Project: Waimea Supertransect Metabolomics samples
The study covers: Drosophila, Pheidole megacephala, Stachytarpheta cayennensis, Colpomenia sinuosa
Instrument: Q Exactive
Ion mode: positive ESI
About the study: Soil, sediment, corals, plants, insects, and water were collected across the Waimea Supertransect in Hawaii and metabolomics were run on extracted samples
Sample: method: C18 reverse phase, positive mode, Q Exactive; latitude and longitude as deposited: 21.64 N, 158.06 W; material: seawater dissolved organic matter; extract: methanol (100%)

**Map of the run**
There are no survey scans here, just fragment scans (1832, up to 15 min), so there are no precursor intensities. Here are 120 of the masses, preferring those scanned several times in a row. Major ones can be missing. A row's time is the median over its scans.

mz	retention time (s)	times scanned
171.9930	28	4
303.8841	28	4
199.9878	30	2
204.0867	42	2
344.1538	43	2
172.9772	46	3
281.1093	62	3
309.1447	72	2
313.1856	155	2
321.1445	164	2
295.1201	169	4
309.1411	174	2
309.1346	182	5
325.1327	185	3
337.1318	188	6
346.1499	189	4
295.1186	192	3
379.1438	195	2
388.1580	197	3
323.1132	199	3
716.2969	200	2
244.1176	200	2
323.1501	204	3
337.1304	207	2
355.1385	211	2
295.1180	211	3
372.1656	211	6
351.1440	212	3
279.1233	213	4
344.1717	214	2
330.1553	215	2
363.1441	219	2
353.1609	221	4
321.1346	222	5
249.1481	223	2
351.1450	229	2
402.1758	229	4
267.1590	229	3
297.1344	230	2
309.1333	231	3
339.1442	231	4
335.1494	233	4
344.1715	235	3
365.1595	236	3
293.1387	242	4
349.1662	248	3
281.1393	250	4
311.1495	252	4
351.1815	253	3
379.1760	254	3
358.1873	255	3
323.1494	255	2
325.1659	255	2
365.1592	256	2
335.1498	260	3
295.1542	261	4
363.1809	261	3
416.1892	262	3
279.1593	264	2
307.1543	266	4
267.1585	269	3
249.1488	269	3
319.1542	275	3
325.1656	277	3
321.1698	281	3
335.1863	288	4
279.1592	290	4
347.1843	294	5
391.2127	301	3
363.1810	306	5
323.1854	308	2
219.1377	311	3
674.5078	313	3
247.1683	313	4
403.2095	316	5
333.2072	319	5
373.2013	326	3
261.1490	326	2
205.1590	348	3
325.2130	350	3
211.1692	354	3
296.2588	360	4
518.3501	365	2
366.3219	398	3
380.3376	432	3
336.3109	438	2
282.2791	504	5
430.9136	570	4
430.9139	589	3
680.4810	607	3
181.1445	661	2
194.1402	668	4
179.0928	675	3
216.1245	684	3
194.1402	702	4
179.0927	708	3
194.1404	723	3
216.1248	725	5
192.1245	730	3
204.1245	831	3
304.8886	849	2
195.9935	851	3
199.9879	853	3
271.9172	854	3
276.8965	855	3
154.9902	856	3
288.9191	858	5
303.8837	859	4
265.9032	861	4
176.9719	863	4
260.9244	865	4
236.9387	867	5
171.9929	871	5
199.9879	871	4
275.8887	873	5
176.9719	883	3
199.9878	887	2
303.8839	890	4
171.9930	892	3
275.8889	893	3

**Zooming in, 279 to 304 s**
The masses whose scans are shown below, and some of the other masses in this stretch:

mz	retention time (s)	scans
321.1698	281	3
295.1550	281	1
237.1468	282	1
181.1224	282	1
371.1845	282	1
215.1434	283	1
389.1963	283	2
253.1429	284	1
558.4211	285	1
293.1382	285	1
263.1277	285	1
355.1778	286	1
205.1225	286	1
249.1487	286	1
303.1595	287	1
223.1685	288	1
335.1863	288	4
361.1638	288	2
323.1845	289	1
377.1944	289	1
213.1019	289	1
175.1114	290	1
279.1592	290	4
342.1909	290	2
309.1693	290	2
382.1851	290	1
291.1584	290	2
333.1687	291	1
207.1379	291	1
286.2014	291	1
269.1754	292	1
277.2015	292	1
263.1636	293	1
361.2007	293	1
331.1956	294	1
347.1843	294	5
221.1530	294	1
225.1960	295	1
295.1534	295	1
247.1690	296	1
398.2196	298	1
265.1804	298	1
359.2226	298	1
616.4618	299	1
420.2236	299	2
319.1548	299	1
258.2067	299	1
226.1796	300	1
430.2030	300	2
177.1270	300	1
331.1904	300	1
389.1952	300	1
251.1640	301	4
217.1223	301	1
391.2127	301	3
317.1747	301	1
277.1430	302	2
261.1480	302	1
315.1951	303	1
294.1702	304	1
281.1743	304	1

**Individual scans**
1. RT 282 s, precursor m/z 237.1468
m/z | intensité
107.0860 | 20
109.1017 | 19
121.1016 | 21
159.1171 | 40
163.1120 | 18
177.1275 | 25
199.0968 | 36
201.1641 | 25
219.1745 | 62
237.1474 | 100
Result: By mass alone: 159.1171 C12H15+, 109.1017 C8H13+. No formula scored well. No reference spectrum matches.

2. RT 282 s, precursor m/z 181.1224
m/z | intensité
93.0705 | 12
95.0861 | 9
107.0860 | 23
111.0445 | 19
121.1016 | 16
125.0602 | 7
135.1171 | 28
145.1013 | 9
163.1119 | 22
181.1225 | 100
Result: Ion C11H17O2+, likely [M+H]+ of C11H16O2; structure open.
Peaks: m/z 181.1225 C11H17O2+ (precursor); m/z 163.1119 C11H15O+ loss of H2O; m/z 145.1013 C11H13+ loss of 2 H2O; m/z 135.1171 C10H15+ loss of CH2O2; m/z 125.0602 C7H9O2+ loss of C4H8; m/z 121.1016 C9H13+ loss of C2H4O2; m/z 111.0445 C6H7O2+ loss of C5H10; m/z 107.0860 C8H11+ loss of C3H6O2; m/z 95.0861 C7H11+ loss of C4H6O2; m/z 93.0705 C7H9+ loss of C4H8O2

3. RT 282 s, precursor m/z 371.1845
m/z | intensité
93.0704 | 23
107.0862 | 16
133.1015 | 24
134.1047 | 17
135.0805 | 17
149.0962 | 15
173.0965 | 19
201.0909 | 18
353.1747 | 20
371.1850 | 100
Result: Tentative composition C22H27O5+.
Peaks: m/z 371.1850 C22H27O5+ (precursor); m/z 353.1747 C22H25O4+ loss of H2O; m/z 201.0909 C13H13O2+; m/z 173.0965 C12H13O+; m/z 149.0962 C10H13O+; m/z 135.0805 C9H11O+; m/z 133.1015 C10H13+; m/z 107.0862 C8H11+; m/z 93.0704 C7H9+

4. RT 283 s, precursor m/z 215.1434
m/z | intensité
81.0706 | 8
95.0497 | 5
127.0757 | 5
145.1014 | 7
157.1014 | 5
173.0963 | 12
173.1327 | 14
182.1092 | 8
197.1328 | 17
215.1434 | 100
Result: Composition C15H19O+; not identified further. Likely class: Prenol lipids.
Peaks: m/z 215.1434 C15H19O+ (precursor); m/z 197.1328 C15H17+ loss of H2O; m/z 182.1092 C14H14+•; m/z 173.1327 C13H17+ loss of C2H2O; m/z 173.0963 C12H13O+ loss of C3H6; m/z 157.1014 C12H13+ loss of C3H6O; m/z 145.1014 C11H13+ loss of C4H6O; m/z 95.0497 C6H7O+; m/z 81.0706 C6H9+

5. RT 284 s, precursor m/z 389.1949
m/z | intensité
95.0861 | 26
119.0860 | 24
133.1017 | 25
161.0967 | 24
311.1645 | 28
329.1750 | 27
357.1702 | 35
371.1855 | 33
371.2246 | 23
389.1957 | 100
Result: Tentative composition C22H29O6+.
Peaks: m/z 389.1957 C22H29O6+ (precursor); m/z 371.1855 C22H27O5+ loss of H2O; m/z 357.1702 C21H25O5+ loss of CH4O; m/z 329.1750 C20H25O4+ loss of C2H4O2; m/z 311.1645 C20H23O3+ loss of C2H6O3; m/z 161.0967 C11H13O+; m/z 133.1017 C10H13+; m/z 119.0860 C9H11+; m/z 95.0861 C7H11+

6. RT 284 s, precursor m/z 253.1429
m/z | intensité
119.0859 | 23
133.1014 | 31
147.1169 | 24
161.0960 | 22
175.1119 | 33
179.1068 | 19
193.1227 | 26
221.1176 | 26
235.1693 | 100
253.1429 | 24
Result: Composition C14H21O4+; not identified further.
Peaks: m/z 253.1429 C14H21O4+ (precursor); m/z 221.1176 C13H17O3+ loss of CH4O; m/z 193.1227 C12H17O2+ loss of C2H4O2; m/z 179.1068 C11H15O2+ loss of C3H6O2; m/z 175.1119 C12H15O+ loss of C2H6O3; m/z 161.0960 C11H13O+ loss of C3H8O3; m/z 147.1169 C11H15+; m/z 133.1014 C10H13+; m/z 119.0859 C9H11+
Possible structures for C14H20O4 [M+H]+ (probability): 14% CC1CCC2CC(=O)OC3OC4(C)CCC1C23O4; 4% COC(=O)C1=CC2CC(C)(C)CC23C(O)OCC13; 82% other

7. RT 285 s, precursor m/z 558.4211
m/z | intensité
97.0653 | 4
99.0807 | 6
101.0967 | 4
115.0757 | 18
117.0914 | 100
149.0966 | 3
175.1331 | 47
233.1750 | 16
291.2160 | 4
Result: [M+NH4]+ of C27H56O10; best candidate, uncertain: PPG (9), CC(O)COC(C)COC(C)COC(C)COC(C)COC(C)COC(C)COC(C)COC(C)CO. Likely class: Organooxygen compounds.
Peaks: m/z 233.1750 C12H25O4+; m/z 175.1331 C9H19O3+; m/z 117.0914 C6H13O2+; m/z 115.0757 C6H11O2+; m/z 101.0967 C6H13O+; m/z 99.0807 C6H11O+
Possible structures for C27H56O10 [M+NH4]+ (probability): 55% PPG (9), CC(O)COC(C)COC(C)COC(C)COC(C)COC(C)COC(C)COC(C)COC(C)CO; 45% other

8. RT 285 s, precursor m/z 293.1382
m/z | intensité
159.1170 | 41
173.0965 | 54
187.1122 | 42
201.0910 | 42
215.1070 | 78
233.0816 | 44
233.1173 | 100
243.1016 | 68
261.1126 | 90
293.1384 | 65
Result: Composition C16H21O5+; not identified further.
Peaks: m/z 293.1384 C16H21O5+ (precursor); m/z 261.1126 C15H17O4+ loss of CH4O; m/z 243.1016 C15H15O3+; m/z 233.1173 C14H17O3+ loss of C2H4O2; m/z 233.0816 C13H13O4+ loss of C3H8O; m/z 215.1070 C14H15O2+ loss of C2H6O3; m/z 201.0910 C13H13O2+ loss of C3H8O3; m/z 187.1122 C13H15O+; m/z 173.0965 C12H13O+; m/z 159.1170 C12H15+

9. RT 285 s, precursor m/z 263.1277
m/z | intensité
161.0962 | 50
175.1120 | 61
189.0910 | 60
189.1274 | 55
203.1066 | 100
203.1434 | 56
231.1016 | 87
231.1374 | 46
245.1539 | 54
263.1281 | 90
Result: Composition C15H19O4+; not identified further.
Peaks: m/z 263.1281 C15H19O4+ (precursor); m/z 231.1016 C14H15O3+ loss of CH4O; m/z 203.1066 C13H15O2+ loss of C2H4O2; m/z 189.1274 C13H17O+ loss of C2H2O3; m/z 189.0910 C12H13O2+ loss of C3H6O2; m/z 175.1120 C12H15O+ loss of C3H4O3; m/z 161.0962 C11H13O+

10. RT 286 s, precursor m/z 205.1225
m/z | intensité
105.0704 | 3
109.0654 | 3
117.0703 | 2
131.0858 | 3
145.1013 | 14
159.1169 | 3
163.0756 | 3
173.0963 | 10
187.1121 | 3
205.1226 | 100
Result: Composition C13H17O2+; not identified further.
Peaks: m/z 205.1226 C13H17O2+ (precursor); m/z 187.1121 C13H15O+ loss of H2O; m/z 173.0963 C12H13O+ loss of CH4O; m/z 163.0756 C10H11O2+ loss of C3H6; m/z 159.1169 C12H15+ loss of CH2O2; m/z 145.1013 C11H13+ loss of C2H4O2; m/z 131.0858 C10H11+ loss of C3H6O2; m/z 117.0703 C9H9+ loss of C4H8O2; m/z 109.0654 C7H9O+ loss of C6H8O; m/z 105.0704 C8H9+

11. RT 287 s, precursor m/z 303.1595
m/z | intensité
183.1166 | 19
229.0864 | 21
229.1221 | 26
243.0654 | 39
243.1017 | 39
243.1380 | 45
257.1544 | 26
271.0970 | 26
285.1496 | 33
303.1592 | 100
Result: Composition C18H23O4+; not identified further.
Peaks: m/z 303.1592 C18H23O4+ (precursor); m/z 285.1496 C18H21O3+ loss of H2O; m/z 257.1544 C17H21O2+ loss of CH2O2; m/z 243.1380 C16H19O2+ loss of C2H4O2; m/z 243.1017 C15H15O3+ loss of C3H8O; m/z 229.1221 C15H17O2+ loss of C3H6O2; m/z 229.0864 C14H13O3+ loss of C4H10O; m/z 183.1166 C14H15+

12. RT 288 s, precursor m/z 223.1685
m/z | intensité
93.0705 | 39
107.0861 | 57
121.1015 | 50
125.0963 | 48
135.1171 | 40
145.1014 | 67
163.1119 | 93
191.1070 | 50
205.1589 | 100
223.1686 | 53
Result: Composition C14H23O2+; not identified further.
Peaks: m/z 223.1686 C14H23O2+ (precursor); m/z 205.1589 C14H21O+ loss of H2O; m/z 163.1119 C11H15O+ loss of C3H8O; m/z 145.1014 C11H13+; m/z 135.1171 C10H15+ loss of C4H8O2; m/z 125.0963 C8H13O+ loss of C6H10O; m/z 121.1015 C9H13+; m/z 107.0861 C8H11+; m/z 93.0705 C7H9+

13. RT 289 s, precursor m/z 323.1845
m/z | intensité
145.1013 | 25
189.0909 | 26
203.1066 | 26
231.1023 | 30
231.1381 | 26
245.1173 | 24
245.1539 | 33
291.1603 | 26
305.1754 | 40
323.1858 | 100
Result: Tentative composition C18H27O5+.
Peaks: m/z 323.1858 C18H27O5+ (precursor); m/z 305.1754 C18H25O4+ loss of H2O; m/z 291.1603 C17H23O4+ loss of CH4O; m/z 245.1539 C16H21O2+ loss of C2H6O3; m/z 245.1173 C15H17O3+; m/z 231.1381 C15H19O2+ loss of C3H8O3; m/z 203.1066 C13H15O2+; m/z 189.0909 C12H13O2+; m/z 145.1013 C11H13+

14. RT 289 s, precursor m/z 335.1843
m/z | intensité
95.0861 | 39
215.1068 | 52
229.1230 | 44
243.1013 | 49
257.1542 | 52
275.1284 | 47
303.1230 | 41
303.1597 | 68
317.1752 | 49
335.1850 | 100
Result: Composition C19H27O5+; not identified further.
Peaks: m/z 335.1850 C19H27O5+ (precursor); m/z 317.1752 C19H25O4+ loss of H2O; m/z 303.1597 C18H23O4+ loss of CH4O; m/z 275.1284 C16H19O4+ loss of C3H8O; m/z 257.1542 C17H21O2+ loss of C2H6O3; m/z 229.1230 C15H17O2+; m/z 215.1068 C14H15O2+; m/z 95.0861 C7H11+

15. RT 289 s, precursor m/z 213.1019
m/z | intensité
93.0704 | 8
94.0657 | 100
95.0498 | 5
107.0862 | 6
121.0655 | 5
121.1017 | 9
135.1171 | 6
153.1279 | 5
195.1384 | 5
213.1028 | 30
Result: C13H12N2O, seen as [M+H]+; assigned to 1,3-Diphenylurea, O=C(Nc1ccccc1)Nc1ccccc1.
Peaks: m/z 213.1028 C13H13N2O+ (precursor); m/z 121.0655 C8H9O+ loss of C5H4N2; m/z 95.0498 C6H7O+; m/z 94.0657 C6H8N+ from *Nc1ccccc1; m/z 93.0704 C7H9+
Possible structures for C13H12N2O [M+H]+ (probability): 98% 1,3-Diphenylurea, O=C(Nc1ccccc1)Nc1ccccc1; 2% other

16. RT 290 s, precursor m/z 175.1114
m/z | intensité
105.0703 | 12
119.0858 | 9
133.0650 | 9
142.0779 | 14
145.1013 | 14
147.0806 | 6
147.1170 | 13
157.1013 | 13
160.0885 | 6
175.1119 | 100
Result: Composition C12H15O+; not identified further.
Peaks: m/z 175.1119 C12H15O+ (precursor); m/z 160.0885 C11H12O+•; m/z 157.1013 C12H13+ loss of H2O; m/z 147.1170 C11H15+ loss of CO; m/z 147.0806 C10H11O+ loss of C2H4; m/z 145.1013 C11H13+ loss of CH2O; m/z 142.0779 C11H10+•; m/z 133.0650 C9H9O+ loss of C3H6; m/z 119.0858 C9H11+ loss of C3H4O; m/z 105.0703 C8H9+ loss of C4H6O

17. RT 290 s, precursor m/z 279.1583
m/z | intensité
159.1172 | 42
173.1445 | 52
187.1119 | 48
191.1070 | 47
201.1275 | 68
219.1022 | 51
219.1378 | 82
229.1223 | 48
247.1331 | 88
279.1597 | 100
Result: Composition C16H23O4+; not identified further.
Peaks: m/z 279.1597 C16H23O4+ (precursor); m/z 247.1331 C15H19O3+ loss of CH4O; m/z 229.1223 C15H17O2+; m/z 219.1378 C14H19O2+ loss of C2H4O2; m/z 219.1022 C13H15O3+ loss of C3H8O; m/z 201.1275 C14H17O+ loss of C2H6O3; m/z 191.1070 C12H15O2+ loss of C4H8O2; m/z 187.1119 C13H15O+ loss of C3H8O3; m/z 159.1172 C12H15+

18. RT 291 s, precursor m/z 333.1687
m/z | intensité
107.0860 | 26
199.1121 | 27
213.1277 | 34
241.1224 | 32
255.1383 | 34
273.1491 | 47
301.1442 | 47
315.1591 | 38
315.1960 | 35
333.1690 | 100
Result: Composition C19H25O5+; not identified further.
Peaks: m/z 333.1690 C19H25O5+ (precursor); m/z 315.1591 C19H23O4+ loss of H2O; m/z 301.1442 C18H21O4+ loss of CH4O; m/z 273.1491 C17H21O3+ loss of C2H4O2; m/z 255.1383 C17H19O2+ loss of C2H6O3; m/z 241.1224 C16H17O2+ loss of C3H8O3; m/z 213.1277 C15H17O+; m/z 199.1121 C14H15O+; m/z 107.0860 C8H11+

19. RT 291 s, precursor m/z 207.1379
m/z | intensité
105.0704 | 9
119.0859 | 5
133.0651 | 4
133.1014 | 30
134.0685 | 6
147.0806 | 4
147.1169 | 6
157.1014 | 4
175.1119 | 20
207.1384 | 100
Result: Composition C13H19O2+; not identified further.
Peaks: m/z 207.1384 C13H19O2+ (precursor); m/z 175.1119 C12H15O+ loss of CH4O; m/z 157.1014 C12H13+; m/z 147.1169 C11H15+ loss of C2H4O2; m/z 147.0806 C10H11O+ loss of C3H8O; m/z 133.1014 C10H13+ loss of C3H6O2; m/z 133.0651 C9H9O+ loss of C4H10O; m/z 119.0859 C9H11+ loss of C4H8O2; m/z 105.0704 C8H9+

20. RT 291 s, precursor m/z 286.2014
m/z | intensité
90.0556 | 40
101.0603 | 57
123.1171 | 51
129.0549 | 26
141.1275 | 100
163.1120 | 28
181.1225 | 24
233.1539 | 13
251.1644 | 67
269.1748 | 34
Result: Composition C15H28NO4+; not identified further.
Peaks: m/z 269.1748 C15H25O4+ loss of NH3; m/z 251.1644 C15H23O3+ loss of H2O + NH3; m/z 233.1539 C15H21O2+ loss of 2 H2O + NH3; m/z 181.1225 C11H17O2+; m/z 141.1275 C9H17O+; m/z 129.0549 C6H9O3+; m/z 123.1171 C9H15+; m/z 101.0603 C5H9O2+

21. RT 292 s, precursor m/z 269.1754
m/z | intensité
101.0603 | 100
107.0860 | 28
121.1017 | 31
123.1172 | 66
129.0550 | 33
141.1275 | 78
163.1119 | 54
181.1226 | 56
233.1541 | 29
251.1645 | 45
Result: Composition C15H25O4+; not identified further.
Peaks: m/z 251.1645 C15H23O3+ loss of H2O; m/z 233.1541 C15H21O2+ loss of 2 H2O; m/z 181.1226 C11H17O2+ loss of C4H8O2; m/z 163.1119 C11H15O+; m/z 141.1275 C9H17O+; m/z 129.0550 C6H9O3+; m/z 123.1172 C9H15+; m/z 121.1017 C9H13+; m/z 107.0860 C8H11+; m/z 101.0603 C5H9O2+

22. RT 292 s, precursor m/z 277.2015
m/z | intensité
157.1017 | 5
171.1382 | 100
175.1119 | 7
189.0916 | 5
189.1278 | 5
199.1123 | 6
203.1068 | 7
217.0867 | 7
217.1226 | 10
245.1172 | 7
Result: Ion C14H29O5+, likely [M+H]+ of C14H28O5; structure open.
Peaks: m/z 189.1278 C13H17O+; m/z 175.1119 C12H15O+; m/z 171.1382 C10H19O2+
Possible structures for C14H28O5 [M+H]+ (probability): 18% 2-[2-(2-hydroxyethoxy)ethoxy]ethyl octanoate, CCCCCCCC(=O)OCCOCCOCCO; 82% other

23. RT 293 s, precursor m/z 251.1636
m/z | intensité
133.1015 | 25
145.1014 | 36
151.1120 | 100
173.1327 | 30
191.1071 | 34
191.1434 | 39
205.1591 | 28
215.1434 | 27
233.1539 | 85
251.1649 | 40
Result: Composition C15H23O3+; not identified further.
Peaks: m/z 251.1649 C15H23O3+ (precursor); m/z 233.1539 C15H21O2+ loss of H2O; m/z 215.1434 C15H19O+ loss of 2 H2O; m/z 205.1591 C14H21O+ loss of CH2O2; m/z 191.1434 C13H19O+ loss of C2H4O2; m/z 191.1071 C12H15O2+ loss of C3H8O; m/z 173.1327 C13H17+ loss of C2H6O3; m/z 151.1120 C10H15O+; m/z 145.1014 C11H13+; m/z 133.1015 C10H13+

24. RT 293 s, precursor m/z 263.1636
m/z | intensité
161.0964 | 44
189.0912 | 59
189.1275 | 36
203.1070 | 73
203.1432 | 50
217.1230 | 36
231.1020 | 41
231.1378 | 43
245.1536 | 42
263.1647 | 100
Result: Composition C16H23O3+; not identified further.
Peaks: m/z 263.1647 C16H23O3+ (precursor); m/z 245.1536 C16H21O2+ loss of H2O; m/z 231.1378 C15H19O2+ loss of CH4O; m/z 217.1230 C14H17O2+ loss of C2H6O; m/z 203.1432 C14H19O+ loss of C2H4O2; m/z 203.1070 C13H15O2+ loss of C3H8O; m/z 189.1275 C13H17O+ loss of C3H6O2; m/z 189.0912 C12H13O2+ loss of C4H10O; m/z 161.0964 C11H13O+

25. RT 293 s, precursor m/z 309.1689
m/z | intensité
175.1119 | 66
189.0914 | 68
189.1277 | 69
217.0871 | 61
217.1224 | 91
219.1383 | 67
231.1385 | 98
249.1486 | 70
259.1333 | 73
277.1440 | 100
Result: Composition C17H25O5+; not identified further.
Peaks: m/z 277.1440 C16H21O4+ loss of CH4O; m/z 259.1333 C16H19O3+; m/z 249.1486 C15H21O3+ loss of C2H4O2; m/z 231.1385 C15H19O2+ loss of C2H6O3; m/z 219.1383 C14H19O2+ loss of C3H6O3; m/z 217.1224 C14H17O2+ loss of C3H8O3; m/z 189.1277 C13H17O+; m/z 189.0914 C12H13O2+; m/z 175.1119 C12H15O+

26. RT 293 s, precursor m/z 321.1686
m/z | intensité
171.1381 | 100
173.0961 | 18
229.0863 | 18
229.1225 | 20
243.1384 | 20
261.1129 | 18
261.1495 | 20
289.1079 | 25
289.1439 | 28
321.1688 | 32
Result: Composition C18H25O5+; not identified further.
Peaks: m/z 321.1688 C18H25O5+ (precursor); m/z 289.1439 C17H21O4+ loss of CH4O; m/z 261.1495 C16H21O3+ loss of C2H4O2; m/z 261.1129 C15H17O4+ loss of C3H8O; m/z 243.1384 C16H19O2+ loss of C2H6O3; m/z 229.1225 C15H17O2+ loss of C3H8O3; m/z 173.0961 C12H13O+; m/z 171.1381 C10H19O2+

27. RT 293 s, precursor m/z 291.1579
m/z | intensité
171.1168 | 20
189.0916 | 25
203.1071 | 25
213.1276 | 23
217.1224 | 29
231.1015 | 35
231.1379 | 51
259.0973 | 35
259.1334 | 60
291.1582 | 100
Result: Composition C17H23O4+; not identified further.
Peaks: m/z 291.1582 C17H23O4+ (precursor); m/z 259.1334 C16H19O3+ loss of CH4O; m/z 231.1379 C15H19O2+ loss of C2H4O2; m/z 231.1015 C14H15O3+ loss of C3H8O; m/z 217.1224 C14H17O2+ loss of C3H6O2; m/z 213.1276 C15H17O+ loss of C2H6O3; m/z 203.1071 C13H15O2+ loss of C4H8O2; m/z 189.0916 C12H13O2+; m/z 171.1168 C13H15+

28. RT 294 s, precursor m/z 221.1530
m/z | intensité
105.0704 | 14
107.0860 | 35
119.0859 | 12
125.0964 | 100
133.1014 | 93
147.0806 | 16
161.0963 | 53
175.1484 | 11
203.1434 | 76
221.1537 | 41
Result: Composition C14H21O2+; not identified further.
Peaks: m/z 221.1537 C14H21O2+ (precursor); m/z 203.1434 C14H19O+ loss of H2O; m/z 175.1484 C13H19+ loss of CH2O2; m/z 161.0963 C11H13O+ loss of C3H8O; m/z 147.0806 C10H11O+ loss of C4H10O; m/z 133.1014 C10H13+ loss of C4H8O2; m/z 125.0964 C8H13O+ loss of C6H8O; m/z 119.0859 C9H11+; m/z 107.0860 C8H11+; m/z 105.0704 C8H9+

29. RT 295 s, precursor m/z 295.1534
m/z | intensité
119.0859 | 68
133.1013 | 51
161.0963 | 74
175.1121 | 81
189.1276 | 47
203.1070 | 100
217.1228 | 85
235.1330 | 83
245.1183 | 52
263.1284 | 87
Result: Composition C16H23O5+; not identified further.
Peaks: m/z 263.1284 C15H19O4+ loss of CH4O; m/z 245.1183 C15H17O3+; m/z 235.1330 C14H19O3+ loss of C2H4O2; m/z 217.1228 C14H17O2+ loss of C2H6O3; m/z 203.1070 C13H15O2+ loss of C3H8O3; m/z 189.1276 C13H17O+; m/z 175.1121 C12H15O+; m/z 161.0963 C11H13O+; m/z 133.1013 C10H13+; m/z 119.0859 C9H11+

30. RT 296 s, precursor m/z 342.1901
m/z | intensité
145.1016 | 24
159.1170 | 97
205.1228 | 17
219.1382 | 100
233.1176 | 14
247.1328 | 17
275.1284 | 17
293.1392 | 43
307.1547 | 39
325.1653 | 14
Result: Ion C17H28NO6+, likely [M+NH4]+ of C17H24O6; structure open.
Peaks: m/z 325.1653 C17H25O6+ loss of NH3; m/z 307.1547 C17H23O5+ loss of H2O + NH3; m/z 293.1392 C16H21O5+; m/z 275.1284 C16H19O4+; m/z 247.1328 C15H19O3+; m/z 233.1176 C14H17O3+; m/z 219.1382 C14H19O2+; m/z 205.1228 C13H17O2+; m/z 159.1170 C12H15+; m/z 145.1016 C11H13+

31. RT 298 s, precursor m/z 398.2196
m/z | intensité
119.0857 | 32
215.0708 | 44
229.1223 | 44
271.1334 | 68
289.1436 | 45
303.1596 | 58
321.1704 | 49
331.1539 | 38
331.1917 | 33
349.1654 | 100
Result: Ion C20H32NO7+, likely [M+NH4]+ of C20H28O7; structure open.
Peaks: m/z 349.1654 C19H25O6+; m/z 331.1539 C19H23O5+; m/z 321.1704 C18H25O5+ loss of C2H7NO2; m/z 303.1596 C18H23O4+; m/z 289.1436 C17H21O4+; m/z 271.1334 C17H19O3+; m/z 215.0708 C13H11O3+; m/z 119.0857 C9H11+

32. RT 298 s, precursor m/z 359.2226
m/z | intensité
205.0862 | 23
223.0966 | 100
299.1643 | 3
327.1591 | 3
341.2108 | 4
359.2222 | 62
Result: Composition C22H31O4+; not identified further.
Peaks: m/z 359.2222 C22H31O4+ (precursor); m/z 341.2108 C22H29O3+ loss of H2O; m/z 223.0966 C12H15O4+; m/z 205.0862 C12H13O3+

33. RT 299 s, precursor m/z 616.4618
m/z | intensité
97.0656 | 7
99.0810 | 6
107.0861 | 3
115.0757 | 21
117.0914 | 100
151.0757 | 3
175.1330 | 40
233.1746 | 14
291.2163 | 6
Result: [M+NH4]+ of C30H62O11: PPG (10), CC(O)COC(C)COC(C)COC(C)COC(C)COC(C)COC(C)COC(C)COC(C)COC(C)CO, or an isomer much like it. Likely class: Organooxygen compounds.
Peaks: m/z 291.2163 C15H31O5+; m/z 233.1746 C12H25O4+; m/z 175.1330 C9H19O3+; m/z 117.0914 C6H13O2+; m/z 115.0757 C6H11O2+; m/z 99.0810 C6H11O+; m/z 97.0656 C6H9O+
Possible structures for C30H62O11 [M+NH4]+ (probability): 41% PPG (10), CC(O)COC(C)COC(C)COC(C)COC(C)COC(C)COC(C)COC(C)COC(C)COC(C)CO; 10% CC(O)COC(C)COC(C)COC(C)COC(C)COCC(C)OCC(C)OCC(C)OCC(C)OCC(C)O; 49% other

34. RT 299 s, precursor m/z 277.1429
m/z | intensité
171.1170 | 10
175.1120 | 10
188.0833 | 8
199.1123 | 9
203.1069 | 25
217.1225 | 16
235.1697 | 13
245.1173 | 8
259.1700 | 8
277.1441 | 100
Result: Composition C16H21O4+; not identified further.
Peaks: m/z 277.1441 C16H21O4+ (precursor); m/z 245.1173 C15H17O3+ loss of CH4O; m/z 217.1225 C14H17O2+ loss of C2H4O2; m/z 203.1069 C13H15O2+ loss of C3H6O2; m/z 199.1123 C14H15O+ loss of C2H6O3; m/z 188.0833 C12H12O2+•; m/z 175.1120 C12H15O+; m/z 171.1170 C13H15+

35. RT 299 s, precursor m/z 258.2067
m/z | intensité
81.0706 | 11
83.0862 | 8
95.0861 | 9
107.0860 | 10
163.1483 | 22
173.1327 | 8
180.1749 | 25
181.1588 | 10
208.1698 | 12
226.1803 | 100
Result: Ion C14H28NO3+, likely [M+H]+ of C14H27NO3; structure open. Likely class: Fatty Acyls.
Peaks: m/z 226.1803 C13H24NO2+ loss of CH4O; m/z 208.1698 C13H22NO+; m/z 181.1588 C12H21O+ loss of C2H7NO2; m/z 180.1749 C12H22N+ loss of C2H6O3; m/z 173.1327 C13H17+; m/z 163.1483 C12H19+; m/z 107.0860 C8H11+; m/z 95.0861 C7H11+; m/z 83.0862 C6H11+; m/z 81.0706 C6H9+
Possible structures for C14H27NO3 [M+H]+ (probability): 9% COC(=O)CCCCCCCCCCCC(N)=O (in silico); 3% 14-amino-14-oxotetradecanoic acid, NC(=O)CCCCCCCCCCCCC(=O)O (in silico); 88% other

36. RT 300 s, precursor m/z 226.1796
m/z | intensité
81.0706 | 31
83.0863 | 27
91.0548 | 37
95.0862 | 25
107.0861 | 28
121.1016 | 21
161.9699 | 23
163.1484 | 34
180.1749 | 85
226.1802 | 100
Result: Composition C13H24NO2+; not identified further.
Peaks: m/z 226.1802 C13H24NO2+ (precursor); m/z 180.1749 C12H22N+ loss of CH2O2; m/z 163.1484 C12H19+ loss of CH5NO2; m/z 121.1016 C9H13+; m/z 107.0861 C8H11+; m/z 95.0862 C7H11+; m/z 91.0548 C7H7+; m/z 83.0863 C6H11+; m/z 81.0706 C6H9+

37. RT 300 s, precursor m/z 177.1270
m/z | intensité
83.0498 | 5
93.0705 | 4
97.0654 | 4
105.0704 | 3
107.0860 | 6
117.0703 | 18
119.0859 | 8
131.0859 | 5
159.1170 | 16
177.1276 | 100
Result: Composition C12H17O+; not identified further.
Peaks: m/z 177.1276 C12H17O+ (precursor); m/z 159.1170 C12H15+ loss of H2O; m/z 131.0859 C10H11+ loss of C2H6O; m/z 119.0859 C9H11+ loss of C3H6O; m/z 117.0703 C9H9+ loss of C3H8O; m/z 107.0860 C8H11+ loss of C4H6O; m/z 105.0704 C8H9+ loss of C4H8O; m/z 97.0654 C6H9O+ loss of C6H8; m/z 93.0705 C7H9+ loss of C5H8O; m/z 83.0498 C5H7O+ loss of C7H10

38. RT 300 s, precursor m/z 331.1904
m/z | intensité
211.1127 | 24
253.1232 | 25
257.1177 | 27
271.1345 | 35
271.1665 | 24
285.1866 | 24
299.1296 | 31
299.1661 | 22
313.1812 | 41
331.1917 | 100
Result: Composition C20H27O4+; not identified further.
Peaks: m/z 331.1917 C20H27O4+ (precursor); m/z 313.1812 C20H25O3+ loss of H2O; m/z 299.1661 C19H23O3+ loss of CH4O; m/z 285.1866 C19H25O2+ loss of CH2O2; m/z 271.1345 C17H19O3+ loss of C3H8O; m/z 257.1177 C16H17O3+ loss of C4H10O; m/z 253.1232 C17H17O2+; m/z 211.1127 C15H15O+

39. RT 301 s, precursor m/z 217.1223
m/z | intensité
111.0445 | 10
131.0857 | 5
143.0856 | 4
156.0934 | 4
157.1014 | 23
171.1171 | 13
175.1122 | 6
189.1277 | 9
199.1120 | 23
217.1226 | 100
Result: Composition C14H17O2+; not identified further.
Peaks: m/z 217.1226 C14H17O2+ (precursor); m/z 199.1120 C14H15O+ loss of H2O; m/z 189.1277 C13H17O+ loss of CO; m/z 175.1122 C12H15O+ loss of C2H2O; m/z 171.1171 C13H15+ loss of CH2O2; m/z 157.1014 C12H13+ loss of C2H4O2; m/z 156.0934 C12H12+•; m/z 143.0856 C11H11+ loss of C3H6O2; m/z 131.0857 C10H11+ loss of C4H6O2; m/z 111.0445 C6H7O2+

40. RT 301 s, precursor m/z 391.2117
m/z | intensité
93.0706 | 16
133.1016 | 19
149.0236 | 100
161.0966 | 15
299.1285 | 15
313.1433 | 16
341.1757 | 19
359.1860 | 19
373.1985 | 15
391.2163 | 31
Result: Composition C22H31O6+; not identified further.
Peaks: m/z 391.2163 C22H31O6+ (precursor); m/z 359.1860 C21H27O5+ loss of CH4O; m/z 341.1757 C21H25O4+; m/z 313.1433 C19H21O4+; m/z 161.0966 C11H13O+; m/z 149.0236 C8H5O3+; m/z 133.1016 C10H13+; m/z 93.0706 C7H9+

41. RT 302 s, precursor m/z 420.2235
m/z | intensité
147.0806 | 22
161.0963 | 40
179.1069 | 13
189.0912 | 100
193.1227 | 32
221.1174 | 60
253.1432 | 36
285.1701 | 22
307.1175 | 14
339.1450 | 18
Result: Ion C19H34NO9+, likely [M+NH4]+ of C19H30O9; structure open.
Peaks: m/z 339.1450 C17H23O7+; m/z 307.1175 C16H19O6+; m/z 285.1701 C15H25O5+; m/z 253.1432 C14H21O4+; m/z 221.1174 C13H17O3+; m/z 193.1227 C12H17O2+; m/z 189.0912 C12H13O2+; m/z 179.1069 C11H15O2+; m/z 161.0963 C11H13O+; m/z 147.0806 C10H11O+

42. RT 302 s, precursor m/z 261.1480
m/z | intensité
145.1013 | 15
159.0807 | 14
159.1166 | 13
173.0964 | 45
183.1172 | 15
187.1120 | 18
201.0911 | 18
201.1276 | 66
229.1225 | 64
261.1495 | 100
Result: Composition C16H21O3+; not identified further.
Peaks: m/z 261.1495 C16H21O3+ (precursor); m/z 229.1225 C15H17O2+ loss of CH4O; m/z 201.1276 C14H17O+ loss of C2H4O2; m/z 201.0911 C13H13O2+ loss of C3H8O; m/z 187.1120 C13H15O+ loss of C3H6O2; m/z 183.1172 C14H15+ loss of C2H6O3; m/z 173.0964 C12H13O+ loss of C4H8O2; m/z 159.1166 C12H15+; m/z 159.0807 C11H11O+; m/z 145.1013 C11H13+

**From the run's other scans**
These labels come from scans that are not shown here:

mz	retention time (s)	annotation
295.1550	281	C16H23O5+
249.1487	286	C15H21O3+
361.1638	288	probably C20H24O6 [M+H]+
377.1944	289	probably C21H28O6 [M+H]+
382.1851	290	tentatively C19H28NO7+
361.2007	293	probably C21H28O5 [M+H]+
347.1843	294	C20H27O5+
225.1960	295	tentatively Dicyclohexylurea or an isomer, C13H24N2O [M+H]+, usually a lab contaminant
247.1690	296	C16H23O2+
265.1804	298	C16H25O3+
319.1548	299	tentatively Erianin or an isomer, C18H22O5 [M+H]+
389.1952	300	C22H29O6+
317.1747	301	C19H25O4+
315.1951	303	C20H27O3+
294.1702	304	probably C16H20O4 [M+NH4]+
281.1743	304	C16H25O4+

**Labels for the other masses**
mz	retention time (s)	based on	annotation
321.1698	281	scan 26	C18H25O5+
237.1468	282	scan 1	unassigned
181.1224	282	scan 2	probably C11H16O2 [M+H]+
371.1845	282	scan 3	tentatively C22H27O5+
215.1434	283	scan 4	C15H19O+
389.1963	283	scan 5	tentatively C22H29O6+
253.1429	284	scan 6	C14H21O4+
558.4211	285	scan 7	tentatively PPG (9), C27H56O10 [M+NH4]+, usually a lab contaminant
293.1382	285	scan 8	C16H21O5+
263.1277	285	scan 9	C15H19O4+
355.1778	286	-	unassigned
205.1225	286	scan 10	C13H17O2+
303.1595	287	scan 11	C18H23O4+
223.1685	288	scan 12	C14H23O2+
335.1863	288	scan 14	C19H27O5+
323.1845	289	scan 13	tentatively C18H27O5+
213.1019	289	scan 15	1,3-Diphenylurea, C13H12N2O [M+H]+, usually a lab contaminant
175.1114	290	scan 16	C12H15O+
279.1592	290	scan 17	C16H23O4+
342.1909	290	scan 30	probably C17H24O6 [M+NH4]+
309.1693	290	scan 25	C17H25O5+
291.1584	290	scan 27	C17H23O4+
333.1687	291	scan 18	C19H25O5+
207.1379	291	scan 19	C13H19O2+
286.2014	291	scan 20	C15H28NO4+
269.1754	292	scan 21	C15H25O4+
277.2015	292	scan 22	probably C14H28O5 [M+H]+
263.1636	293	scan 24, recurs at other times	C16H23O3+ (perhaps background, or a peak's tail)
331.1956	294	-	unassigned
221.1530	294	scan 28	C14H21O2+
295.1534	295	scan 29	C16H23O5+
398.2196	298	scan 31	probably C20H28O7 [M+NH4]+
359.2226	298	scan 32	C22H31O4+
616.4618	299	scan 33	PPG (10) or an isomer, C30H62O11 [M+NH4]+, usually a lab contaminant
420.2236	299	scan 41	probably C19H30O9 [M+NH4]+
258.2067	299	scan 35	probably C14H27NO3 [M+H]+
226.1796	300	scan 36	C13H24NO2+
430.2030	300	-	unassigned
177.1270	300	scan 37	C12H17O+
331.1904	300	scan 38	C20H27O4+
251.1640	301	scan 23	C15H23O3+
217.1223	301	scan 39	C14H17O2+
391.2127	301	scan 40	C22H31O6+
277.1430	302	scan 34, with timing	probably [M+H]+ of the molecule that gives 294.1702 (C16H20O4)
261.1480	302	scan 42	C16H21O3+

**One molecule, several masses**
- At 304 s, 2 masses probably come from one molecule, C16H20O4: 294.1702 [M+NH4]+ and 277.1430 [M+H]+.